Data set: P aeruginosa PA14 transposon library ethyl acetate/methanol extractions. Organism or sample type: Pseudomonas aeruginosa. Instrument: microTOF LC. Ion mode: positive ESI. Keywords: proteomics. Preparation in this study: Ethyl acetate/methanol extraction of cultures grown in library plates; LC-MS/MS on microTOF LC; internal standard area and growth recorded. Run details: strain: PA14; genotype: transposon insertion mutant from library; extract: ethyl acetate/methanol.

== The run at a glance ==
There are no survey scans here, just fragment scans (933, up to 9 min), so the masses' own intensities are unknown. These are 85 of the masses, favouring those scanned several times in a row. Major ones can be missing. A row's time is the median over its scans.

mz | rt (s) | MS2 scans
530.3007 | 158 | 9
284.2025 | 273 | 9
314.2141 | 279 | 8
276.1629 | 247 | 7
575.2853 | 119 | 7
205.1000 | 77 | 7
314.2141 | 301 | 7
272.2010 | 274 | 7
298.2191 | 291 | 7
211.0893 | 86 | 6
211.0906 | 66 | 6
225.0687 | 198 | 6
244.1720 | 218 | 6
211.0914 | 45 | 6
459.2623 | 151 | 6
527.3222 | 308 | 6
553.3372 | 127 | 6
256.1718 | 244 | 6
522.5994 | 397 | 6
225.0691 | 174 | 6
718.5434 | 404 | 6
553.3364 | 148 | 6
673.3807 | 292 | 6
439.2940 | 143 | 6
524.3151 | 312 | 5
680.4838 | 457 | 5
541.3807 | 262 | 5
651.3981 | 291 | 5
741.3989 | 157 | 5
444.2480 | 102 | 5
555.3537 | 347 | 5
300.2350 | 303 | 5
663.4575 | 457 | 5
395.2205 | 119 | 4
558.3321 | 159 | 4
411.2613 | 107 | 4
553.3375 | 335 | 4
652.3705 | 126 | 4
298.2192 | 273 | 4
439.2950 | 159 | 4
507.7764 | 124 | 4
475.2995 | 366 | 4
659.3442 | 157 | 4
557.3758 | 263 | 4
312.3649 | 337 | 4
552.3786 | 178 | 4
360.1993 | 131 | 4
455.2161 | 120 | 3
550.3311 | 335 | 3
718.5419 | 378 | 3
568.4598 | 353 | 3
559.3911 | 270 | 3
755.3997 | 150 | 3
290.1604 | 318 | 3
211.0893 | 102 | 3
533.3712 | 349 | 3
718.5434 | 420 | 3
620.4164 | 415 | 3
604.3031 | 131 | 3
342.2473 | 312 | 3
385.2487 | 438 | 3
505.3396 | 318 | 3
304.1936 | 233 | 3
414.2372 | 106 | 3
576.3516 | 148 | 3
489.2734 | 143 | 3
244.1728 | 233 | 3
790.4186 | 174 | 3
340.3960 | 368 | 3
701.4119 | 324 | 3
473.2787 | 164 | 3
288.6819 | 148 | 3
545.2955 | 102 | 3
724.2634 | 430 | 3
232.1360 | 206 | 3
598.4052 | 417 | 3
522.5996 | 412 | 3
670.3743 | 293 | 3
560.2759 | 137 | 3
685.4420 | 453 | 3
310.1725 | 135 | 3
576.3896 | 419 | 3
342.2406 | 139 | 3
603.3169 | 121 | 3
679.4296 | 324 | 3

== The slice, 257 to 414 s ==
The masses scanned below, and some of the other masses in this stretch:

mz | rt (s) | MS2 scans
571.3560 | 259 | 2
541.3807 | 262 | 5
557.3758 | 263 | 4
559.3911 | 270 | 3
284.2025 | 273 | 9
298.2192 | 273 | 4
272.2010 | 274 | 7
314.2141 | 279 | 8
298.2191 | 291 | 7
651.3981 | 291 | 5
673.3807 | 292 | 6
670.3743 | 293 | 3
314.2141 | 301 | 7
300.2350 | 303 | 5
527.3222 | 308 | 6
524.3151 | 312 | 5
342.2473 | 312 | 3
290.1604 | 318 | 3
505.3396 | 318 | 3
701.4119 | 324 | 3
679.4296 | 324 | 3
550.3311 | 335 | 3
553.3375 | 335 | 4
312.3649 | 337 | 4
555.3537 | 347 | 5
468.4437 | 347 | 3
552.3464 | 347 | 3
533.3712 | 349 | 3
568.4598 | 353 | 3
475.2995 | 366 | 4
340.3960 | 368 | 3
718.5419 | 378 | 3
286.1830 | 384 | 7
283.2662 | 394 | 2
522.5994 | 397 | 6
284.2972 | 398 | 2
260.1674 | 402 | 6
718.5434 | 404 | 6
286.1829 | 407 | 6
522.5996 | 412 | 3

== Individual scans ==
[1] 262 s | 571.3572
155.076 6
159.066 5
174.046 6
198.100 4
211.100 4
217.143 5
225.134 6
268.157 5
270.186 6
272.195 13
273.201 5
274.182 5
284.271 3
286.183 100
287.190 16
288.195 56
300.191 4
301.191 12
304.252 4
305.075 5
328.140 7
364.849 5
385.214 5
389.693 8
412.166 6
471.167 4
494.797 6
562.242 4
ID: Likely formula C18H23NO2 ([2M+H]+, ion C36H47N2O4+). This ion alone may not settle the call.
Assigned peaks: m/z 159.066 C7H11O4+ | m/z 217.143 C11H21O4+ | m/z 270.186 C18H24NO+ | m/z 274.182 C17H24NO2+ | m/z 286.183 C18H24NO2+ | m/z 288.195 C18H26NO2+ | m/z 301.191 C18H25N2O2+

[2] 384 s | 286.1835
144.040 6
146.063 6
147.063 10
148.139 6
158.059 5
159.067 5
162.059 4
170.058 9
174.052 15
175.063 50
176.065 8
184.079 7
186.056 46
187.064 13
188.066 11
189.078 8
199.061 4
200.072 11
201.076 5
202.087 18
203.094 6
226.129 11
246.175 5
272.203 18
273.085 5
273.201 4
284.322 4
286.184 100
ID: Best ion formula, uncertain: C18H24NO2+.
Structure candidates for C18H23NO2 [M+H]+, most likely first: 1-hydroxy-2-(non-1-en-1-yl)quinolin-4-one, CCCCCCCC=Cc1cc(=O)c2ccccc2n1O (0.36) | none of these (0.64)
Assigned peaks: m/z 158.059 C10H8NO+ | m/z 170.058 C11H8NO+ | m/z 186.056 C11H8NO2+ | m/z 200.072 C12H10NO2+ | m/z 202.087 C12H12NO2+

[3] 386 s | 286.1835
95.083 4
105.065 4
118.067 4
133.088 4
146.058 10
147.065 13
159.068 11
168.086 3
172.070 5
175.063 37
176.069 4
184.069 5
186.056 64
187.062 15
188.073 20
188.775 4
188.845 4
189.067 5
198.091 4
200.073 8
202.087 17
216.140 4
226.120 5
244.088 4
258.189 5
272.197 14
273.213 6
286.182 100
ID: Probably not a sample metabolite as such: calcium adduct ion, CaC15H29NNa+.

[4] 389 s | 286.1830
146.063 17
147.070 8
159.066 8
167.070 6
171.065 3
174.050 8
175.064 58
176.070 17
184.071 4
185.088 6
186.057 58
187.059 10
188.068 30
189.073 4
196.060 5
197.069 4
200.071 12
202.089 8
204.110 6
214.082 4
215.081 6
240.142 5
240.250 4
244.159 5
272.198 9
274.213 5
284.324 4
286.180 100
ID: Probably not a sample metabolite as such: calcium adduct ion, CaC15H29NNa+.

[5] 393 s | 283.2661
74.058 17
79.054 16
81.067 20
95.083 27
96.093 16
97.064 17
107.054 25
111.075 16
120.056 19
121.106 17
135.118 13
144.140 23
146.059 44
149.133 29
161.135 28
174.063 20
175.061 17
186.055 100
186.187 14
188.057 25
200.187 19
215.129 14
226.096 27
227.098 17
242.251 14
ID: Best ion formula, uncertain: C18H35O2+. A better scan would help confirm this. Some main peaks are unassigned, so the spectrum may be mixed.

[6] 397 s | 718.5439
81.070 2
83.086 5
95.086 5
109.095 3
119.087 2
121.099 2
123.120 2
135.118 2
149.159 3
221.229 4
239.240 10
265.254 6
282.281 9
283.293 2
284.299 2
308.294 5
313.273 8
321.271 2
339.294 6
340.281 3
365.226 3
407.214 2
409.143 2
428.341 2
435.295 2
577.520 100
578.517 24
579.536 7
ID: Likely formula C39H76NO8P ([M+H]+, ion C39H77NO8P+). Likely class: Glycerophospholipids. A better scan would help confirm this.
Assigned peaks: m/z 83.086 C6H11+ | m/z 95.086 C7H11+ | m/z 239.240 C16H31O+ | m/z 265.254 C18H33O+ | m/z 282.281 C18H36NO+ | m/z 308.294 C20H38NO+ | m/z 313.273 C19H37O3+ | m/z 577.520 C37H69O4+ | m/z 578.517 C36H68NO4+ | m/z 579.536 C37H71O4+

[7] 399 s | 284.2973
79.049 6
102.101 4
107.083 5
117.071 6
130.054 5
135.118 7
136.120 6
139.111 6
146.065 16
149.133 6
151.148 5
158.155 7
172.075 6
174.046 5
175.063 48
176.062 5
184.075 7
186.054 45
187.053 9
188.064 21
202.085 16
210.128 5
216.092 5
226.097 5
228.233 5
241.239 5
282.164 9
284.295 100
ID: Best ion formula, uncertain: C18H38NO+. A better scan would help confirm this. Some main peaks are unassigned, so the spectrum may be mixed.

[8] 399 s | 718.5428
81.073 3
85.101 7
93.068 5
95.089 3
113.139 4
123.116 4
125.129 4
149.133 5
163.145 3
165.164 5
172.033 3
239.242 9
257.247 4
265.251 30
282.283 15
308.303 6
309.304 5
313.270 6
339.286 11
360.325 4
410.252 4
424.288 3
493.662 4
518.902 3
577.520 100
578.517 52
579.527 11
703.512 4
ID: Likely formula C39H76NO8P ([M+H]+, ion C39H77NO8P+). Likely class: Glycerophospholipids.
Assigned peaks: m/z 85.101 C6H13+ | m/z 149.133 C11H17+ | m/z 165.164 C12H21+ | m/z 265.251 C18H33O+ | m/z 313.270 C19H37O3+ | m/z 339.286 C21H39O3+ | m/z 360.325 C24H42NO+ | m/z 577.520 C37H69O4+ | m/z 578.517 C36H68NO4+

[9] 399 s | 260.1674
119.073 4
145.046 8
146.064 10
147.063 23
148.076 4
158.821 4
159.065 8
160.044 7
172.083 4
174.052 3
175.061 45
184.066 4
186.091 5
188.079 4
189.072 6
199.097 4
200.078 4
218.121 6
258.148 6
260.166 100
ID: Best ion formula, uncertain: C16H22NO2+. A better scan would help confirm this.

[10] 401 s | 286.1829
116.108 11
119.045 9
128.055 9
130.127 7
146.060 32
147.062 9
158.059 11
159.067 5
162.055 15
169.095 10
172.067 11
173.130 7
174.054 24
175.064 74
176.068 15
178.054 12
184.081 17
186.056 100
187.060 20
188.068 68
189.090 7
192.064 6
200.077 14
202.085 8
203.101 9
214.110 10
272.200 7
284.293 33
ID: Best ion formula, uncertain: C18H24NO2+.
Structure candidates for C18H23NO2 [M+H]+, most likely first: 1-hydroxy-2-(non-1-en-1-yl)quinolin-4-one, CCCCCCCC=Cc1cc(=O)c2ccccc2n1O (0.15) | 1-hydroxy-2-[(E)-non-2-enyl]quinolin-4-one, CCCCCCC=CCc1cc(=O)c2ccccc2n1O (0.04) | 3-(3-cyclohexylpropyl)-4-hydroxy-1H-quinolin-2-one, O=c1[nH]c2ccccc2c(O)c1CCCC1CCCCC1 (0.03) | none of these (0.78)
Assigned peaks: m/z 116.108 C6H14NO+ | m/z 146.060 C9H8NO+ | m/z 158.059 C10H8NO+ | m/z 162.055 C9H8NO2+ | m/z 174.054 C10H8NO2+ | m/z 186.056 C11H8NO2+ | m/z 189.090 C12H13O2+ | m/z 202.085 C12H12NO2+

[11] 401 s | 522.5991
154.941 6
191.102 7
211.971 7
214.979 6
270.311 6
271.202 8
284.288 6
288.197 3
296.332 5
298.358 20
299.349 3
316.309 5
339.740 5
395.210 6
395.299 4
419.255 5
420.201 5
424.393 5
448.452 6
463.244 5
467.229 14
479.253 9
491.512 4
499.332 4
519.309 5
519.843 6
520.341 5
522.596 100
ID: Best ion formula, uncertain: C36H76N+. A better scan would help confirm this.

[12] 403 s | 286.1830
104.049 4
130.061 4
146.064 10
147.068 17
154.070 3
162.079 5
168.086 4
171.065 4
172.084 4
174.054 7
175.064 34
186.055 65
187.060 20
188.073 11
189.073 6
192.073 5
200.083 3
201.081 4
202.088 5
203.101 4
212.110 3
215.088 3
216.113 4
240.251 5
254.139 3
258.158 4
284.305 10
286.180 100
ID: Probably not a sample metabolite as such: calcium adduct ion, CaC15H29NNa+.

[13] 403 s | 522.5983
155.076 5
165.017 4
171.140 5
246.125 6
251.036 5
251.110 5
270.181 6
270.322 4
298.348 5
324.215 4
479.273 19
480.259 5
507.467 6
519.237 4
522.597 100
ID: Best ion formula, uncertain: C36H76N+. A better scan would help confirm this.

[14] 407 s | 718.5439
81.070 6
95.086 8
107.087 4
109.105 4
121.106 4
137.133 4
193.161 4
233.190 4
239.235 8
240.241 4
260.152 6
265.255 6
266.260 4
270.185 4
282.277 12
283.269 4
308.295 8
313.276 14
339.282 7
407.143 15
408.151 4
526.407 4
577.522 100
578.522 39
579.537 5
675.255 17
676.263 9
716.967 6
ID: Likely formula C39H76NO8P ([M+H]+, ion C39H77NO8P+). Likely class: Glycerophospholipids.
Assigned peaks: m/z 81.070 C6H9+ | m/z 95.086 C7H11+ | m/z 233.190 C16H25O+ | m/z 239.235 C16H31O+ | m/z 260.152 C12H22NO5+ | m/z 265.255 C18H33O+ | m/z 282.277 C18H36NO+ | m/z 308.295 C20H38NO+ | m/z 313.276 C19H37O3+ | m/z 577.522 C37H69O4+ | m/z 578.522 C33H73NO4P+ | m/z 579.537 C37H71O4+

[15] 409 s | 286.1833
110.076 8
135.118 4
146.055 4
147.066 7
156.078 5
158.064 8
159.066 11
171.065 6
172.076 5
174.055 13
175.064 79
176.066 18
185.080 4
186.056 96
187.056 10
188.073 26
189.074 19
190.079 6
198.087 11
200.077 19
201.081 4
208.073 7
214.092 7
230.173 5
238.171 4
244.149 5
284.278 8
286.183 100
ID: Probably not a sample metabolite as such: calcium adduct ion, CaC15H29NNa+.

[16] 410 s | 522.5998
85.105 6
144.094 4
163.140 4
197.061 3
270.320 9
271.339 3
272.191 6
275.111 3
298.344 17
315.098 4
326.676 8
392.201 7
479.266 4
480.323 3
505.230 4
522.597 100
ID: The ion is C36H76N+. A better scan would help confirm this.

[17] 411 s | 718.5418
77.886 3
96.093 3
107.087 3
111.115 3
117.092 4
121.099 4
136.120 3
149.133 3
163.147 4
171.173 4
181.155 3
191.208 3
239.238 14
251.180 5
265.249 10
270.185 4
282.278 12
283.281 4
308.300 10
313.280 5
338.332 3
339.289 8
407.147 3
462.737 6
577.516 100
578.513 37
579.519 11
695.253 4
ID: Likely formula C39H76NO8P ([M+H]+, ion C39H77NO8P+). Likely class: Glycerophospholipids.
Assigned peaks: m/z 163.147 C12H19+ | m/z 239.238 C16H31O+ | m/z 251.180 C19H23+ | m/z 282.278 C18H36NO+ | m/z 339.289 C21H39O3+ | m/z 577.516 C37H69O4+ | m/z 578.513 C36H68NO4+

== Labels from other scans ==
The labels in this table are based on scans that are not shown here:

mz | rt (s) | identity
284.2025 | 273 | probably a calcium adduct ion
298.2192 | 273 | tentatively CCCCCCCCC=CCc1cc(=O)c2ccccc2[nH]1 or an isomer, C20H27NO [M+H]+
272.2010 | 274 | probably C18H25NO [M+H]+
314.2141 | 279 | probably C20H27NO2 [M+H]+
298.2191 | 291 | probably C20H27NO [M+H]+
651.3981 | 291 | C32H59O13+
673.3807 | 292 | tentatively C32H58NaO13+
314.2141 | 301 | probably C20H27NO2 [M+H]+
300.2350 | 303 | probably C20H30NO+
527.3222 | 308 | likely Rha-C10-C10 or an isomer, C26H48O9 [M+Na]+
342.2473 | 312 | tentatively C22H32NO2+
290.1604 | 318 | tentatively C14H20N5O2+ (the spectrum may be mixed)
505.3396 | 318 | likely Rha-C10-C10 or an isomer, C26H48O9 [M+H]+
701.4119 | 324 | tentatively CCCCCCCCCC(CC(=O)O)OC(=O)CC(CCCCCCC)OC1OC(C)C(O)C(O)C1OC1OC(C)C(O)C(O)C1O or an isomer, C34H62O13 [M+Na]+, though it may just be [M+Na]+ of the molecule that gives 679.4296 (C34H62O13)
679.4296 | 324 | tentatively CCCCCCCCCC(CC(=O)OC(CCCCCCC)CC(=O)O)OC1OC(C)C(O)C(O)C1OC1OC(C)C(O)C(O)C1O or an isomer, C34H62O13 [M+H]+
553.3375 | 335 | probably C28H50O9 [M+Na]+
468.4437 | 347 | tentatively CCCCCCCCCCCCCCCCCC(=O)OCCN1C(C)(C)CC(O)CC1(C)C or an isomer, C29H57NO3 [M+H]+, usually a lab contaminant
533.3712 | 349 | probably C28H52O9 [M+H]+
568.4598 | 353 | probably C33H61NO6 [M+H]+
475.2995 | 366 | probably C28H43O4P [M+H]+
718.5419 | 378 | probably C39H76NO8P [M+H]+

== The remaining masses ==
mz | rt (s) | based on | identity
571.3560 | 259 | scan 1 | probably C18H23NO2 [2M+H]+
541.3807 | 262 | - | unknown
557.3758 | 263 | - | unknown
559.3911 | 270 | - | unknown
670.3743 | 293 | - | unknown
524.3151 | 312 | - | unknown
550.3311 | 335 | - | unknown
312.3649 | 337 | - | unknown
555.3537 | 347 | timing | probably [M+Na]+ of the molecule that gives 533.3712 (C28H52O9)
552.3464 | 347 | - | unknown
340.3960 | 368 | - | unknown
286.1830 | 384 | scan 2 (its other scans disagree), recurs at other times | tentatively C18H24NO2+ (perhaps background, or a peak's tail)
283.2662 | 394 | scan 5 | tentatively C18H35O2+ (the spectrum may be mixed)
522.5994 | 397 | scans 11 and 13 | tentatively C36H76N+
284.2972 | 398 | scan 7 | tentatively C18H38NO+ (the spectrum may be mixed)
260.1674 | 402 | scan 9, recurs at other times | tentatively C16H22NO2+ (perhaps background, or a peak's tail)
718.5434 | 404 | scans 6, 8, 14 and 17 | probably C39H76NO8P [M+H]+
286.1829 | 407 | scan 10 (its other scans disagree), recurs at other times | tentatively C18H24NO2+ (perhaps background, or a peak's tail)
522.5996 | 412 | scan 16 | probably C36H76N+

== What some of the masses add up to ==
- At 349 s, 2 masses probably come from one molecule, C28H52O9: 533.3712 [M+H]+ and 555.3537 [M+Na]+.